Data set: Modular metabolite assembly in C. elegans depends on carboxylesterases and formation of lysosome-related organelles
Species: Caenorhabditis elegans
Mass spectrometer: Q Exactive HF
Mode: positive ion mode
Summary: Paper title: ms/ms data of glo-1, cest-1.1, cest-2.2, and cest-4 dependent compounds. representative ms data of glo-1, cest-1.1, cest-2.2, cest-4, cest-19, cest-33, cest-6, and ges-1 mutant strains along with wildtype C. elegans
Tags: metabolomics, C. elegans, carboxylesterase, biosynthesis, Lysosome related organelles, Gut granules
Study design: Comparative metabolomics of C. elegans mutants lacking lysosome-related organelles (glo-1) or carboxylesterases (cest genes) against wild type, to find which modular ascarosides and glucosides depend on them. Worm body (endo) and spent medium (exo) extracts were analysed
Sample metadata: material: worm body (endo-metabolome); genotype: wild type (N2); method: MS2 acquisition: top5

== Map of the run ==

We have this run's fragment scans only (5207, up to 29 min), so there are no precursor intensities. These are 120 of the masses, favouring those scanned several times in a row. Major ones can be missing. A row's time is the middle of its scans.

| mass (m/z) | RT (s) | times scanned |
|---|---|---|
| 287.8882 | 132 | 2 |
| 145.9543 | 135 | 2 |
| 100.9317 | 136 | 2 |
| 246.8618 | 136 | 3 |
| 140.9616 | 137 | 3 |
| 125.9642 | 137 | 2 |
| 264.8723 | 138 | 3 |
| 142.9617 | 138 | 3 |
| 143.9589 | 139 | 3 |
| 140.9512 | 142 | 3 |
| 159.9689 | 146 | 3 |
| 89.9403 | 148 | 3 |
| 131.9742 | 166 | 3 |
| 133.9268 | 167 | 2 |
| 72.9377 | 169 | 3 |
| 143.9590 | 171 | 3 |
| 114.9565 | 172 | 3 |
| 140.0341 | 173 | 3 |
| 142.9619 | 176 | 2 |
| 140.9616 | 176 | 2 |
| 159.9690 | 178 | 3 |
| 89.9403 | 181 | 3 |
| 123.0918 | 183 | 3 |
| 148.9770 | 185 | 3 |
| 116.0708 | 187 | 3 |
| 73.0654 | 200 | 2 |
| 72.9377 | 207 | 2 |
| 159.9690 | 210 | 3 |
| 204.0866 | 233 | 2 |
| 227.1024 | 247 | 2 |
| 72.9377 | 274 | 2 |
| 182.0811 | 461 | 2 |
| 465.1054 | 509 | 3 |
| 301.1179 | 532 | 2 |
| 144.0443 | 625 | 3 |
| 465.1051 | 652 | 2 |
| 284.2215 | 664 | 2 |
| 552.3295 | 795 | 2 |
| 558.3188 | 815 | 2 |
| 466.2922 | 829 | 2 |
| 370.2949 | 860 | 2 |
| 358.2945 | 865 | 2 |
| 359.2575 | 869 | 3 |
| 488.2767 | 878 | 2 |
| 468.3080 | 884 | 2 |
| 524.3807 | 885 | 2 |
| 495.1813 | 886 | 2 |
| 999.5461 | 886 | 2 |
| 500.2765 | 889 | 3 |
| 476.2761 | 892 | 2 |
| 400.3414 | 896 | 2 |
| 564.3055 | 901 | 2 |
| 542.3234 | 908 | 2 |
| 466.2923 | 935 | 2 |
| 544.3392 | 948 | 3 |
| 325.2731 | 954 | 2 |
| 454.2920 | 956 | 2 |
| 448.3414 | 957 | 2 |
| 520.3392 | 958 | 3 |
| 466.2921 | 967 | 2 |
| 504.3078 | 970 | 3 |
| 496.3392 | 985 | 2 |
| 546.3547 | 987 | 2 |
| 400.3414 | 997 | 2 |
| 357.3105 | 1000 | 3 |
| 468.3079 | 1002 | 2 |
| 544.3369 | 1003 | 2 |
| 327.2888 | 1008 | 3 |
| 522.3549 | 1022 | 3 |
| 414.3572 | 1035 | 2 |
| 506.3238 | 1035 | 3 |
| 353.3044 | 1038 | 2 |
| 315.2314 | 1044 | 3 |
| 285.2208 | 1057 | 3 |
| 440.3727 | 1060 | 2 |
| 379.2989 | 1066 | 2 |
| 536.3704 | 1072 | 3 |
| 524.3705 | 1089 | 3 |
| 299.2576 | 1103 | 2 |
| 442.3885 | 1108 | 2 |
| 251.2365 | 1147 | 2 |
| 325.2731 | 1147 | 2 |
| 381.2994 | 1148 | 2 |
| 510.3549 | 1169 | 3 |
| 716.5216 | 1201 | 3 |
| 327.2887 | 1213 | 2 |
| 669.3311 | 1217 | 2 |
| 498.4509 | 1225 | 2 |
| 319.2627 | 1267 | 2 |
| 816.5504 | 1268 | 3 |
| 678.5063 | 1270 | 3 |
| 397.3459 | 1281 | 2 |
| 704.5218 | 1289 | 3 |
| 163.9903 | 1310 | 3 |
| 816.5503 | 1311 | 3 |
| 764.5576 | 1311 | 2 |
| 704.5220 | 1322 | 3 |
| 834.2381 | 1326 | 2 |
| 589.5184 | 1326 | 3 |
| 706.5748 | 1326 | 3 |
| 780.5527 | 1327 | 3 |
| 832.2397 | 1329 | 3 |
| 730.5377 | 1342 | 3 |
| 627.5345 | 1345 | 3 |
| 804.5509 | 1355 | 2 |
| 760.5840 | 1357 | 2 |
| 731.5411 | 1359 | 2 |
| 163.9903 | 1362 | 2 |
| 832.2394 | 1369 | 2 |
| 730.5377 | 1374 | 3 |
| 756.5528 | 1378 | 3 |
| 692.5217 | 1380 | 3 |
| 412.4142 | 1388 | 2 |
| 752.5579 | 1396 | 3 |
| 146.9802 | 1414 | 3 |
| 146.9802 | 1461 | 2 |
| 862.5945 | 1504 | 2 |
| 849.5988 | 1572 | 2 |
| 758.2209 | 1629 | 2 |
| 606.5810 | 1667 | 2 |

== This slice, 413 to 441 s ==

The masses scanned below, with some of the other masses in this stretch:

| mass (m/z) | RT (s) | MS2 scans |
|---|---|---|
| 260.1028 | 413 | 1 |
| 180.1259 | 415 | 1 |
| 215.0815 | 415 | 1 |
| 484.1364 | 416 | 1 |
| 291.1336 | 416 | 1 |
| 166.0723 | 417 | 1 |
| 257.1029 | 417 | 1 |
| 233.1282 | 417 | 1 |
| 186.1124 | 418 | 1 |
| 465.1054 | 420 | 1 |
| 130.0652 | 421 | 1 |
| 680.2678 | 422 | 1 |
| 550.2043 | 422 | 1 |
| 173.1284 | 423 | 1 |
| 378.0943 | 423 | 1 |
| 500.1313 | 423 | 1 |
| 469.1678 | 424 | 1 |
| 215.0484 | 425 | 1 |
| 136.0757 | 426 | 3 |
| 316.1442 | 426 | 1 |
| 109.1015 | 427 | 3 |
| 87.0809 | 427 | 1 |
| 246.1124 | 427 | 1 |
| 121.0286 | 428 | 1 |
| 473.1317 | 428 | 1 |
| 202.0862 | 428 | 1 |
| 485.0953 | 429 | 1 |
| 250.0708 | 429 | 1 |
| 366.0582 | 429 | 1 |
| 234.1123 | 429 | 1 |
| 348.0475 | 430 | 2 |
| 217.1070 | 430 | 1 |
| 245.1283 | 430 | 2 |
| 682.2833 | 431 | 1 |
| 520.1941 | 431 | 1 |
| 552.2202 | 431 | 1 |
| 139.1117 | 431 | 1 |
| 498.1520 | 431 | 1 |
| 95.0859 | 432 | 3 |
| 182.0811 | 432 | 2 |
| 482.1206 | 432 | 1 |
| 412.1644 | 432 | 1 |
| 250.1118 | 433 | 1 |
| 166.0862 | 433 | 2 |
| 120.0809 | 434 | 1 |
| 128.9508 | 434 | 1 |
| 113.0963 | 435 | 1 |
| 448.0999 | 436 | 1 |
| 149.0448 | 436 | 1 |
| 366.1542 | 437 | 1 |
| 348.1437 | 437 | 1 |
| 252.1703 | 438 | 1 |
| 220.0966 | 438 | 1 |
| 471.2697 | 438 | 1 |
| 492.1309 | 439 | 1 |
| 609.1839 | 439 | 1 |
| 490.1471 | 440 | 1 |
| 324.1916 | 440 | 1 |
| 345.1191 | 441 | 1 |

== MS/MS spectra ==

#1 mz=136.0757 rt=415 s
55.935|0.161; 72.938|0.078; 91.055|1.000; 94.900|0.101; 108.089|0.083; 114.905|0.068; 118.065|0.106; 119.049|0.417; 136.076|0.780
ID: Ion formula C8H10NO+; adduct and structure open. Confidence 1.00.
Assigned peaks: m/z 136.076 C8H10NO+ (precursor); m/z 119.049 C8H7O+ loss of NH3; m/z 118.065 C8H8N+ loss of H2O; m/z 91.055 C7H7+ loss of CH3NO

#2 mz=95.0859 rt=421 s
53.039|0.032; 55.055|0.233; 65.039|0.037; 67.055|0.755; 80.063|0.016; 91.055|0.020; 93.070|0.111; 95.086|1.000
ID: Ion formula C7H11+; adduct and structure open. Confidence 1.00.
Candidates for C7H12O [M+H-H2O]+, with the chance of each: 2E,4Z-Heptadien-1-ol, CCC=CC=CCO, p=0.13; other, p=0.87
Assigned peaks: m/z 95.086 C7H11+ (precursor); m/z 67.055 C5H7+ loss of C2H4; m/z 65.039 C5H5+ loss of C2H6; m/z 55.055 C4H7+ loss of C3H4; m/z 53.039 C4H5+ loss of C3H6

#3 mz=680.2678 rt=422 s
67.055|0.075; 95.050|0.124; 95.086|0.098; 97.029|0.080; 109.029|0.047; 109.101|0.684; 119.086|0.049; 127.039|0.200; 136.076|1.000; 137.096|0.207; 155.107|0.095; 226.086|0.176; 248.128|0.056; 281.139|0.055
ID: Low-mass fragments fit 137.096 C9H13O+, 136.076 C8H10NO+, 127.039 C6H7O3+, 109.101 C8H13+, 97.029 C5H5O2+, 95.086 C7H11+, 95.050 C6H7O+, 67.055 C5H7+.

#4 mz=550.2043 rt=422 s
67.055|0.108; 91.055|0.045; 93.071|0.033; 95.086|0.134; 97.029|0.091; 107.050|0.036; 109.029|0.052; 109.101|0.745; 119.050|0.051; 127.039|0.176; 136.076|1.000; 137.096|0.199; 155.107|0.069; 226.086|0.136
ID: Low-mass fragments fit 137.096 C9H13O+, 136.076 C8H10NO+, 127.039 C6H7O3+, 109.101 C8H13+, 109.029 C6H5O2+, 97.029 C5H5O2+, 95.086 C7H11+, 67.055 C5H7+.

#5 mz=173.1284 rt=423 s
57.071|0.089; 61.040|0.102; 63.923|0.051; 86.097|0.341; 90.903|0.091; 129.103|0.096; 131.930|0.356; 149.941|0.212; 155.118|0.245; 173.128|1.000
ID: Ion formula probably C8H17N2O2+. Confidence 0.70.
Assigned peaks: m/z 173.128 C8H17N2O2+ (precursor); m/z 155.118 C8H15N2O+ loss of H2O; m/z 129.103 C6H13N2O+ loss of C2H4O; m/z 86.097 C5H12N+ loss of C3H5NO2; m/z 57.071 C4H9+ loss of C4H8N2O2

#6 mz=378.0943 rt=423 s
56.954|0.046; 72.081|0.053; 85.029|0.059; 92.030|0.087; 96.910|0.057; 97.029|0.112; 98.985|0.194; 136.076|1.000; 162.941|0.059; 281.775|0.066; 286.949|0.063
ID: Ion formula probably C14H21NO9P+. Confidence 0.61.
Assigned peaks: m/z 136.076 C8H10NO+; m/z 98.985 H4O4P+; m/z 97.029 C5H5O2+; m/z 85.029 C4H5O2+; m/z 72.081 C4H10N+

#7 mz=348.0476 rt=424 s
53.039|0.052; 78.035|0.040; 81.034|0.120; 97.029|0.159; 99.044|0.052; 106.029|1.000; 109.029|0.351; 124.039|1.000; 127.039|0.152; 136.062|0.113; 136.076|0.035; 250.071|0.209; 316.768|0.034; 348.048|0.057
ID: Ion formula C12H15NO9P+; adduct and structure open. Confidence 0.96.
Assigned peaks: m/z 348.048 C12H15NO9P+ (precursor); m/z 127.039 C6H7O3+; m/z 124.039 C6H6NO2+; m/z 109.029 C6H5O2+; m/z 106.029 C6H4NO+; m/z 99.044 C5H7O2+; m/z 97.029 C5H5O2+; m/z 81.034 C5H5O+; m/z 78.035 C5H4N+; m/z 53.039 C4H5+

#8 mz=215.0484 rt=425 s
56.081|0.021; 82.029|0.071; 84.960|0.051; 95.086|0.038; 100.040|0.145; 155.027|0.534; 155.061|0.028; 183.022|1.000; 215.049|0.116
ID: C8H11N2O3S+; most likely C8H10N2O3S as [M+H]+. No structure assigned. Confidence 1.00.
Candidates for C8H10N2O3S [M+H]+, with the chance of each: methyl 2-(2-methylsulfanyl-6-oxo-1H-pyrimidin-5-yl)acetate, COC(=O)Cc1cnc(SC)[nH]c1=O, p=0.10; methyl 2-(4-methoxypyrimidin-2-yl)sulfanylacetate, COC(=O)CSc1nccc(OC)n1, p=0.03; other, p=0.87
Assigned peaks: m/z 215.049 C8H11N2O3S+ (precursor); m/z 183.022 C7H7N2O2S+ loss of CH4O; m/z 155.027 C6H7N2OS+ loss of C2H4O2; m/z 100.040 C4H6NO2+ loss of C4H5NOS; m/z 82.029 C4H4NO+ loss of C4H7NO2S

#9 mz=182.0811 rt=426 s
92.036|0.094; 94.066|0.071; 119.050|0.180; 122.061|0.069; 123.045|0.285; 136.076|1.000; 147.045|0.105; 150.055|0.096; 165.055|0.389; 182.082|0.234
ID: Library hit: Tyrosine; C9H11NO3; [M+H]+; NC(Cc1ccc(O)cc1)C(=O)O.
Assigned peaks: m/z 182.082 C9H12NO3+ (precursor); m/z 165.055 C9H9O3+ loss of NH3; m/z 147.045 C9H7O2+ loss of H2O + NH3; m/z 136.076 C8H10NO+ loss of CH2O2; m/z 123.045 C7H7O2+ loss of C2H5NO; m/z 119.050 C8H7O+ loss of CH5NO2

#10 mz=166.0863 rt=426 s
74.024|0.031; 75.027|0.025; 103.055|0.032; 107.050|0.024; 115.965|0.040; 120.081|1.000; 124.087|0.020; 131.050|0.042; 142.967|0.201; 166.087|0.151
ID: Ion formula C9H12NO2+; adduct and structure open. Confidence 1.00.
Assigned peaks: m/z 166.087 C9H12NO2+ (precursor); m/z 131.050 C9H7O+ loss of H2O + NH3; m/z 120.081 C8H10N+ loss of CH2O2

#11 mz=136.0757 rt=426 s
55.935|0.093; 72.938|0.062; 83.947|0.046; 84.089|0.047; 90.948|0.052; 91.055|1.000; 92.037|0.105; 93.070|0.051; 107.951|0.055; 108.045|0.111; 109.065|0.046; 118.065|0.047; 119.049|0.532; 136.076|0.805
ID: Ion formula C8H10NO+; adduct and structure open. Possibly formed in the source. Confidence 1.00.
Assigned peaks: m/z 136.076 C8H10NO+ (precursor); m/z 119.049 C8H7O+ loss of NH3; m/z 118.065 C8H8N+ loss of H2O; m/z 109.065 C7H9O+ loss of HCN; m/z 108.045 C6H6NO+ loss of C2H4; m/z 93.070 C7H9+ loss of HNCO; m/z 91.055 C7H7+ loss of CH3NO

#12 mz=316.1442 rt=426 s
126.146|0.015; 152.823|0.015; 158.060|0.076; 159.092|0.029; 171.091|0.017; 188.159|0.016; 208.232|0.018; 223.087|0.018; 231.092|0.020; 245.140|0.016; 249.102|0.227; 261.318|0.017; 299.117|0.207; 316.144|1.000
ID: Ion formula C20H18N3O+; adduct and structure open.

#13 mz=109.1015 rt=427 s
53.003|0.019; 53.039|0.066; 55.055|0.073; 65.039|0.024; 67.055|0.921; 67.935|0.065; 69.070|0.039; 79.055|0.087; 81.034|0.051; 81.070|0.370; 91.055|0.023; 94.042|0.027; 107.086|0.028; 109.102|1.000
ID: Ion formula C8H13+; adduct and structure open. Confidence 1.00.
Assigned peaks: m/z 109.102 C8H13+ (precursor); m/z 81.070 C6H9+ loss of C2H4; m/z 79.055 C6H7+ loss of C2H6; m/z 69.070 C5H9+ loss of C3H4; m/z 67.055 C5H7+ loss of C3H6; m/z 55.055 C4H7+ loss of C4H6; m/z 53.039 C4H5+ loss of C4H8

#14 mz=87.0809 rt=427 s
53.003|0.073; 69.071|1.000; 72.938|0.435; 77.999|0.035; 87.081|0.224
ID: Ion formula C5H11O+; adduct and structure open. Confidence 0.92.
Candidates for C5H10O [M+H]+, with the chance of each: Cyclopentanol, OC1CCCC1, p=0.18; 2-methyl-3-buten-2-ol, C=CC(C)(C)O, p=0.05; 2-Methyltetrahydrofuran, CC1CCCO1, p=0.05; 3-Methyl-3-buten-2-ol, (R)-, C=C(C)C(C)O, p=0.03; other, p=0.69
Assigned peaks: m/z 87.081 C5H11O+ (precursor); m/z 69.071 C5H9+ loss of H2O

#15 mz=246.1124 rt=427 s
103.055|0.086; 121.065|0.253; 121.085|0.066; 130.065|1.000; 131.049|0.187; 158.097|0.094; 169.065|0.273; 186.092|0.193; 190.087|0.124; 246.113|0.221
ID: Ion formula C14H16NO3+; adduct and structure open. Confidence 1.00.
Assigned peaks: m/z 246.113 C14H16NO3+ (precursor); m/z 190.087 C11H12NO2+ loss of C3H4O; m/z 186.092 C12H12NO+ loss of C2H4O2; m/z 169.065 C12H9O+ loss of C2H7NO2; m/z 158.097 C11H12N+ loss of C3H4O3; m/z 131.049 C9H7O+ loss of C5H9NO2; m/z 130.065 C9H8N+ loss of C5H8O3; m/z 121.065 C8H9O+ loss of C6H7NO2; m/z 103.055 C8H7+ loss of C6H9NO3

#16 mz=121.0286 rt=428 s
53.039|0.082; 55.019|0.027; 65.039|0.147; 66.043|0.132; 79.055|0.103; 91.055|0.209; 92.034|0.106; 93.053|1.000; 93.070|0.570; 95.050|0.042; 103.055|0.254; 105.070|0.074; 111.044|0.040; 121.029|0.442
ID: Ion formula probably C7H5O2+. The call may need more than this one scan.

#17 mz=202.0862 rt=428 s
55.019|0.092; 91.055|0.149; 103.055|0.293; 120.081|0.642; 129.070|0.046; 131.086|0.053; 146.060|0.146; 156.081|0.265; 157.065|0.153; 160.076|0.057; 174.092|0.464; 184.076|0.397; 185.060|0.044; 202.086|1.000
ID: Precursor ion composition C12H12NO2+; no structure assigned.
Assigned peaks: m/z 202.086 C12H12NO2+ (precursor); m/z 185.060 C12H9O2+ loss of NH3; m/z 184.076 C12H10NO+ loss of H2O; m/z 174.092 C11H12NO+ loss of CO; m/z 160.076 C10H10NO+ loss of C2H2O; m/z 157.065 C11H9O+ loss of CH3NO; m/z 156.081 C11H10N+ loss of CH2O2; m/z 146.060 C9H8NO+ loss of C3H4O; m/z 131.086 C10H11+ loss of C2HNO2; m/z 129.070 C10H9+ loss of C2H3NO2; m/z 120.081 C8H10N+ loss of C4H2O2; m/z 103.055 C8H7+ loss of C4H5NO2; m/z 91.055 C7H7+ loss of C5H5NO2; m/z 55.019 C3H3O+ loss of C9H9NO

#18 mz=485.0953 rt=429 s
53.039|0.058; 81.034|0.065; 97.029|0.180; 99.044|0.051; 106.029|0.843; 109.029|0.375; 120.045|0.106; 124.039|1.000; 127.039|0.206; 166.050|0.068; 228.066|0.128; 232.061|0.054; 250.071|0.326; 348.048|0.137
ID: Ion formula probably C19H22N2O11P+. Confidence 0.55.
Candidates for C19H21N2O11P [M+H]+, with the chance of each: angl#10, Nc1ccccc1C(=O)OC1OC(COC(=O)c2cccnc2)C(O)C(OP(=O)(O)O)C1O, p=0.29; angl#101, Nc1ccccc1C(=O)OC1OC(CO)C(O)C(OP(=O)(O)O)C1OC(=O)c1cccnc1, p=0.09; other, p=0.62
Assigned peaks: m/z 232.061 C12H10NO4+; m/z 228.066 C13H10NO3+; m/z 166.050 C8H8NO3+; m/z 127.039 C6H7O3+; m/z 124.039 C6H6NO2+; m/z 120.045 C7H6NO+; m/z 109.029 C6H5O2+; m/z 106.029 C6H4NO+; m/z 99.044 C5H7O2+; m/z 97.029 C5H5O2+; m/z 81.034 C5H5O+; m/z 53.039 C4H5+

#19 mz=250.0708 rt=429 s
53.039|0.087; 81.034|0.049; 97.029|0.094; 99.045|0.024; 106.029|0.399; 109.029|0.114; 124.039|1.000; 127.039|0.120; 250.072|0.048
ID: Level 4: C12H12NO5+.
Assigned peaks: m/z 250.072 C12H12NO5+ (precursor); m/z 127.039 C6H7O3+ loss of C6H5NO2; m/z 124.039 C6H6NO2+ loss of C6H6O3; m/z 109.029 C6H5O2+ loss of C6H7NO3; m/z 106.029 C6H4NO+ loss of C6H8O4; m/z 97.029 C5H5O2+ loss of C7H7NO3; m/z 81.034 C5H5O+ loss of C7H7NO4; m/z 53.039 C4H5+ loss of C8H7NO5

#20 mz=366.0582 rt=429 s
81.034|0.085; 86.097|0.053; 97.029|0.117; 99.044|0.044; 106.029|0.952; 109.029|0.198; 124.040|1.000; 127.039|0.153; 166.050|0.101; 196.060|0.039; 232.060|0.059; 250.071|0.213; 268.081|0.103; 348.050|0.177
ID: Ion formula probably C12H17NO10P+. This ion alone may not settle the call. Confidence 0.86.
Assigned peaks: m/z 348.050 C12H15NO9P+ loss of H2O; m/z 166.050 C8H8NO3+; m/z 127.039 C6H7O3+; m/z 124.040 C6H6NO2+; m/z 109.029 C6H5O2+; m/z 106.029 C6H4NO+; m/z 99.044 C5H7O2+; m/z 97.029 C5H5O2+; m/z 86.097 C5H12N+; m/z 81.034 C5H5O+

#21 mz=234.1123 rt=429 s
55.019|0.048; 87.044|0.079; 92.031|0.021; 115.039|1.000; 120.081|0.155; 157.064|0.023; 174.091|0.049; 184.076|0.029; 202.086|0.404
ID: Ion formula C13H16NO3+; adduct and structure open. Confidence 0.99.
Candidates for C13H15NO3 [M+H]+, with the chance of each: methyl 4-(2,3-dihydroindol-1-yl)-4-oxobutanoate, COC(=O)CCC(=O)N1CCc2ccccc21, p=0.18; COC(=O)CCC(=O)NC=Cc1ccccc1 (in silico), p=0.06; other, p=0.76
Assigned peaks: m/z 202.086 C12H12NO2+ loss of CH4O; m/z 174.091 C11H12NO+ loss of C2H4O2; m/z 120.081 C8H10N+ loss of C5H6O3; m/z 115.039 C5H7O3+ loss of C8H9N; m/z 87.044 C4H7O2+ loss of C9H9NO; m/z 55.019 C3H3O+ loss of C10H13NO2

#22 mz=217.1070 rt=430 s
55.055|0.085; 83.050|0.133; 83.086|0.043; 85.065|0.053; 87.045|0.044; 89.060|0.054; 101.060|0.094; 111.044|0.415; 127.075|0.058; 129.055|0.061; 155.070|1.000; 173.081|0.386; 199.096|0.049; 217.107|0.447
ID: Ion formula C10H17O5+; adduct and structure open. Confidence 0.99.
Assigned peaks: m/z 217.107 C10H17O5+ (precursor); m/z 199.096 C10H15O4+ loss of H2O; m/z 173.081 C8H13O4+ loss of C2H4O; m/z 155.070 C8H11O3+ loss of C2H6O2; m/z 129.055 C6H9O3+ loss of C4H8O2; m/z 127.075 C7H11O2+ loss of C3H6O3; m/z 111.044 C6H7O2+ loss of C4H10O3; m/z 101.060 C5H9O2+ loss of C5H8O3; m/z 89.060 C4H9O2+ loss of C6H8O3; m/z 87.045 C4H7O2+ loss of C6H10O3; m/z 85.065 C5H9O+ loss of C5H8O4; m/z 83.086 C6H11+ loss of C4H6O5; m/z 83.050 C5H7O+ loss of C5H10O4; m/z 55.055 C4H7+ loss of C6H10O5

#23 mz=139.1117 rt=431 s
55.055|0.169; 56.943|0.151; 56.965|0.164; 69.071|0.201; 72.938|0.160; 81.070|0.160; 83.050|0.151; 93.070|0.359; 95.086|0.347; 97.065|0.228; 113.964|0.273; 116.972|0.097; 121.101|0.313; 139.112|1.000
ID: Ion formula C9H15O+; adduct and structure open. Confidence 0.95.
Assigned peaks: m/z 139.112 C9H15O+ (precursor); m/z 121.101 C9H13+ loss of H2O; m/z 97.065 C6H9O+ loss of C3H6; m/z 95.086 C7H11+ loss of C2H4O; m/z 93.070 C7H9+ loss of C2H6O; m/z 83.050 C5H7O+ loss of C4H8; m/z 81.070 C6H9+ loss of C3H6O; m/z 69.071 C5H9+ loss of C4H6O; m/z 55.055 C4H7+ loss of C5H8O

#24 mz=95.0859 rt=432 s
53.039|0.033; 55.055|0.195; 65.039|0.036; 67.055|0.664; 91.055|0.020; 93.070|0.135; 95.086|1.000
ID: Ion formula C7H11+; adduct and structure open. Confidence 1.00.
Candidates for C7H12O [M+H-H2O]+, with the chance of each: 2E,4Z-Heptadien-1-ol, CCC=CC=CCO, p=0.13; other, p=0.87
Assigned peaks: m/z 95.086 C7H11+ (precursor); m/z 67.055 C5H7+ loss of C2H4; m/z 65.039 C5H5+ loss of C2H6; m/z 55.055 C4H7+ loss of C3H4; m/z 53.039 C4H5+ loss of C3H6

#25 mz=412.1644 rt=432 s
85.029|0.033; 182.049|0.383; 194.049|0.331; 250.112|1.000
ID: C17H26N5O5S+; most likely C17H25N5O5S as [M+H]+. No structure assigned. Confidence 0.88. Class: Purine nucleosides.
Candidates for C17H25N5O5S [M+H]+, with the chance of each: CSc1nc(NCC=C(C)C)c2ncn(C3OC(CO)C(O)C(O)C3O)c2n1 (in silico), p=0.21; other, p=0.79
Assigned peaks: m/z 250.112 C10H20NO4S+ loss of C7H6N4O

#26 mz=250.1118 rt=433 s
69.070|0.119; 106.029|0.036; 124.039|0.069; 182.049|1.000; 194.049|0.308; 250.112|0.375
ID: C11H16N5S+; most likely C11H15N5S as [M+H]+. No structure assigned. Confidence 0.98.
Candidates for C11H15N5S [M+H]+, with the chance of each: N-(3-methylbut-2-enyl)-2-methylsulfanyl-7H-purin-6-amine, CSc1nc(NCC=C(C)C)c2[nH]cnc2n1, p=0.37; other, p=0.63
Assigned peaks: m/z 250.112 C11H16N5S+ (precursor); m/z 194.049 C7H8N5S+ loss of C4H8; m/z 182.049 C6H8N5S+ loss of C5H8; m/z 69.070 C5H9+ loss of C6H7N5S

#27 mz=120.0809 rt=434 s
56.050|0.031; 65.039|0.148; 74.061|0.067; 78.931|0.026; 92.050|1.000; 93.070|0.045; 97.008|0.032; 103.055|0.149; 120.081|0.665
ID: Ion formula C8H10N+; adduct and structure open. Possibly formed in the source. Confidence 1.00.
Assigned peaks: m/z 120.081 C8H10N+ (precursor); m/z 103.055 C8H7+ loss of NH3; m/z 93.070 C7H9+ loss of HCN; m/z 92.050 C6H6N+ loss of C2H4; m/z 65.039 C5H5+ loss of C3H5N

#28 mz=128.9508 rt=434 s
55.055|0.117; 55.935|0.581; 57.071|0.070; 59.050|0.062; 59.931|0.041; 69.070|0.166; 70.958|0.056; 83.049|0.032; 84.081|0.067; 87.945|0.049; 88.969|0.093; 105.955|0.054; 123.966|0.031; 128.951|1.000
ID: Likely inorganic or metal-containing ion. Confidence 0.80.

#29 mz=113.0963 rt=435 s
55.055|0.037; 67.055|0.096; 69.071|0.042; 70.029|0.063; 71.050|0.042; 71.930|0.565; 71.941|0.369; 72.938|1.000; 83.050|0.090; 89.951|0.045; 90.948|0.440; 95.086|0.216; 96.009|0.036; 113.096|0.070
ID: Ion formula probably C7H13O+. Much of the strong signal is not assigned to this ion.

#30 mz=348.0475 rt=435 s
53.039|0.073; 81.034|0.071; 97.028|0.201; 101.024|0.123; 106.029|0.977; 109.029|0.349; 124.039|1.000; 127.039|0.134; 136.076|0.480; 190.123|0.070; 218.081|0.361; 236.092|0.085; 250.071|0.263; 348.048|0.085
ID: Ion formula C12H15NO9P+; adduct and structure open. Confidence 0.96.
Assigned peaks: m/z 348.048 C12H15NO9P+ (precursor); m/z 250.071 C12H12NO5+ loss of H3PO4; m/z 136.076 C8H10NO+; m/z 127.039 C6H7O3+; m/z 124.039 C6H6NO2+; m/z 109.029 C6H5O2+; m/z 106.029 C6H4NO+; m/z 101.024 C4H5O3+; m/z 97.028 C5H5O2+; m/z 81.034 C5H5O+; m/z 53.039 C4H5+

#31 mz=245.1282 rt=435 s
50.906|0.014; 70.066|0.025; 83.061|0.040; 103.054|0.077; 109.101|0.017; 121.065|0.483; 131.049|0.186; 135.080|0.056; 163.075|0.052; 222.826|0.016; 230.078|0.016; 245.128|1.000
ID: Ion formula C14H17N2O2+; adduct and structure open. Confidence 0.98.
Assigned peaks: m/z 245.128 C14H17N2O2+ (precursor); m/z 163.075 C10H11O2+ loss of C4H6N2; m/z 135.080 C9H11O+ loss of C5H6N2O; m/z 131.049 C9H7O+ loss of C5H10N2O; m/z 121.065 C8H9O+ loss of C6H8N2O; m/z 103.054 C8H7+ loss of C6H10N2O2; m/z 83.061 C4H7N2+ loss of C10H10O2; m/z 70.066 C4H8N+ loss of C10H9NO2

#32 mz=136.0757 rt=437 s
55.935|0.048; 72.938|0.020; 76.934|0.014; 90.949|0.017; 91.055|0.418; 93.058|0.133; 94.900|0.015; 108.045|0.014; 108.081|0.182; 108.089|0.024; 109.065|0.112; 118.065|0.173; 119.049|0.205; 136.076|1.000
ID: Ion formula C8H10NO+; adduct and structure open. Possibly formed in the source. Confidence 1.00.
Assigned peaks: m/z 136.076 C8H10NO+ (precursor); m/z 119.049 C8H7O+ loss of NH3; m/z 118.065 C8H8N+ loss of H2O; m/z 109.065 C7H9O+ loss of HCN; m/z 108.081 C7H10N+ loss of CO; m/z 91.055 C7H7+ loss of CH3NO

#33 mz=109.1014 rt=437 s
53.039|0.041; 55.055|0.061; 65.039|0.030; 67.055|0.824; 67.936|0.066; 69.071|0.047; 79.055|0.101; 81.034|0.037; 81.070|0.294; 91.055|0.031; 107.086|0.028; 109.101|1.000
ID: Ion formula C8H13+; adduct and structure open. Confidence 1.00.
Assigned peaks: m/z 109.101 C8H13+ (precursor); m/z 81.070 C6H9+ loss of C2H4; m/z 79.055 C6H7+ loss of C2H6; m/z 69.071 C5H9+ loss of C3H4; m/z 67.055 C5H7+ loss of C3H6; m/z 55.055 C4H7+ loss of C4H6; m/z 53.039 C4H5+ loss of C4H8

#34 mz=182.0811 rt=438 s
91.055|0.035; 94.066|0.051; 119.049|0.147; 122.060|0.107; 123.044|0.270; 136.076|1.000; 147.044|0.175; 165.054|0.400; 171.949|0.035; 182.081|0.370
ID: Neutral formula C9H11NO3 ([M+H]+); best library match Tyrosine, SMILES NC(Cc1ccc(O)cc1)C(=O)O.
Assigned peaks: m/z 182.081 C9H12NO3+ (precursor); m/z 165.054 C9H9O3+ loss of NH3; m/z 147.044 C9H7O2+ loss of H2O + NH3; m/z 136.076 C8H10NO+ loss of CH2O2; m/z 123.044 C7H7O2+ loss of C2H5NO; m/z 119.049 C8H7O+ loss of CH5NO2; m/z 91.055 C7H7+ loss of C2H5NO3

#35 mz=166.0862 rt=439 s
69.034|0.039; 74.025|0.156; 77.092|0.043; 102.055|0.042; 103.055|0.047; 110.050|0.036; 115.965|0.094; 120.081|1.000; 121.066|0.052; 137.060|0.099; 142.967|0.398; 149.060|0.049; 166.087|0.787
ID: Ion formula C9H12NO2+; adduct and structure open. Confidence 1.00.
Assigned peaks: m/z 166.087 C9H12NO2+ (precursor); m/z 149.060 C9H9O2+ loss of NH3; m/z 137.060 C8H9O2+ loss of CH3N; m/z 121.066 C8H9O+ loss of CH3NO; m/z 120.081 C8H10N+ loss of CH2O2; m/z 103.055 C8H7+ loss of CH5NO2; m/z 102.055 C4H8NO2+ loss of C5H4; m/z 74.025 C2H4NO2+ loss of C7H8

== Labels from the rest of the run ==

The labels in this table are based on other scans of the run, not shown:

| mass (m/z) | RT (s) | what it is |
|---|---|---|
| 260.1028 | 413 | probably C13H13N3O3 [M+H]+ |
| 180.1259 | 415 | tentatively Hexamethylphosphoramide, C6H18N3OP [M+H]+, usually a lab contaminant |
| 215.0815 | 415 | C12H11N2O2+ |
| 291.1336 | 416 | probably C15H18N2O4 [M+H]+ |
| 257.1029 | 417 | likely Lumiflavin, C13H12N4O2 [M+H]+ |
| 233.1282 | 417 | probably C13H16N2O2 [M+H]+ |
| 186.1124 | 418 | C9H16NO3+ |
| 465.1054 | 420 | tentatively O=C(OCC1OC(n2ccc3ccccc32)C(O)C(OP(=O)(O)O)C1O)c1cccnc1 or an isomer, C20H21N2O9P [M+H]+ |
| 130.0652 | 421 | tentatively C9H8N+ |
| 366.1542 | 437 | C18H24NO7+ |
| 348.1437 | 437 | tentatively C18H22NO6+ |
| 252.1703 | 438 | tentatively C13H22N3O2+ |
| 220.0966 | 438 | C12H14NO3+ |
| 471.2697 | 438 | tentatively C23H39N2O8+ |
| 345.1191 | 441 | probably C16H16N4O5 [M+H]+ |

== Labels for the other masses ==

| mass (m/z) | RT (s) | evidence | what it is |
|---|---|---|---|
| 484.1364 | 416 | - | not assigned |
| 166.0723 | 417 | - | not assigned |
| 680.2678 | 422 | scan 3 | not assigned |
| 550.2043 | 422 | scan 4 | not assigned |
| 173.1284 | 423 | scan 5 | tentatively C8H17N2O2+ |
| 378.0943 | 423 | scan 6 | tentatively C14H21NO9P+ |
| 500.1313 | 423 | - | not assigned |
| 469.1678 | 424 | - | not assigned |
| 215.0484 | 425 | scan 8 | probably C8H10N2O3S [M+H]+ |
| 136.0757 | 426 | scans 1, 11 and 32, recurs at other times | C8H10NO+ (perhaps background, or a peak's tail) |
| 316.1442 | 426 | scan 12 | probably C20H18N3O+ |
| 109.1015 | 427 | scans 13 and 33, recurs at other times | C8H13+ (perhaps background, or a peak's tail) |
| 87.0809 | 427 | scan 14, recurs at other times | C5H11O+ (perhaps background, or a peak's tail) |
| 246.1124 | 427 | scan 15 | C14H16NO3+ |
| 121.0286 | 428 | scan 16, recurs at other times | tentatively C7H5O2+ (perhaps background, or a peak's tail) |
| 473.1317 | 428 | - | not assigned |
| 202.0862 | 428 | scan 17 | C12H12NO2+ |
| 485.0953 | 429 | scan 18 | tentatively C19H22N2O11P+ |
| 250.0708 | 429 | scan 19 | C12H12NO5+ |
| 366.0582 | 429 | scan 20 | tentatively C12H17NO10P+ |
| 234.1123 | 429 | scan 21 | C13H16NO3+ |
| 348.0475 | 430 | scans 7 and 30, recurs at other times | C12H15NO9P+ (perhaps background, or a peak's tail) |
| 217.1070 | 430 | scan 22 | C10H17O5+ |
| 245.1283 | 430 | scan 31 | C14H17N2O2+ |
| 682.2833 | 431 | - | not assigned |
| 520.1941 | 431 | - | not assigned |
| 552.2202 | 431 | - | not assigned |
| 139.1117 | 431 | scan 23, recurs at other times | C9H15O+ (perhaps background, or a peak's tail) |
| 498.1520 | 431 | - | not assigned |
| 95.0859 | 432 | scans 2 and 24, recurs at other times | C7H11+ (perhaps background, or a peak's tail) |
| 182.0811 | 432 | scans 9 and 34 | putatively Tyrosine, C9H11NO3 [M+H]+ |
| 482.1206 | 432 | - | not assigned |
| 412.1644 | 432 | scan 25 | probably C17H25N5O5S [M+H]+ |
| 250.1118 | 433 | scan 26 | probably C11H15N5S [M+H]+ |
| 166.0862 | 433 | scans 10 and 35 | C9H12NO2+ |
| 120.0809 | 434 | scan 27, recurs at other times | C8H10N+ (perhaps background, or a peak's tail) |
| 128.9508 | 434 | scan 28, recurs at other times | probably an inorganic or metal-containing ion (perhaps background, or a peak's tail) |
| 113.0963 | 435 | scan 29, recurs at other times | tentatively C7H13O+ (the spectrum may be mixed) (perhaps background, or a peak's tail) |
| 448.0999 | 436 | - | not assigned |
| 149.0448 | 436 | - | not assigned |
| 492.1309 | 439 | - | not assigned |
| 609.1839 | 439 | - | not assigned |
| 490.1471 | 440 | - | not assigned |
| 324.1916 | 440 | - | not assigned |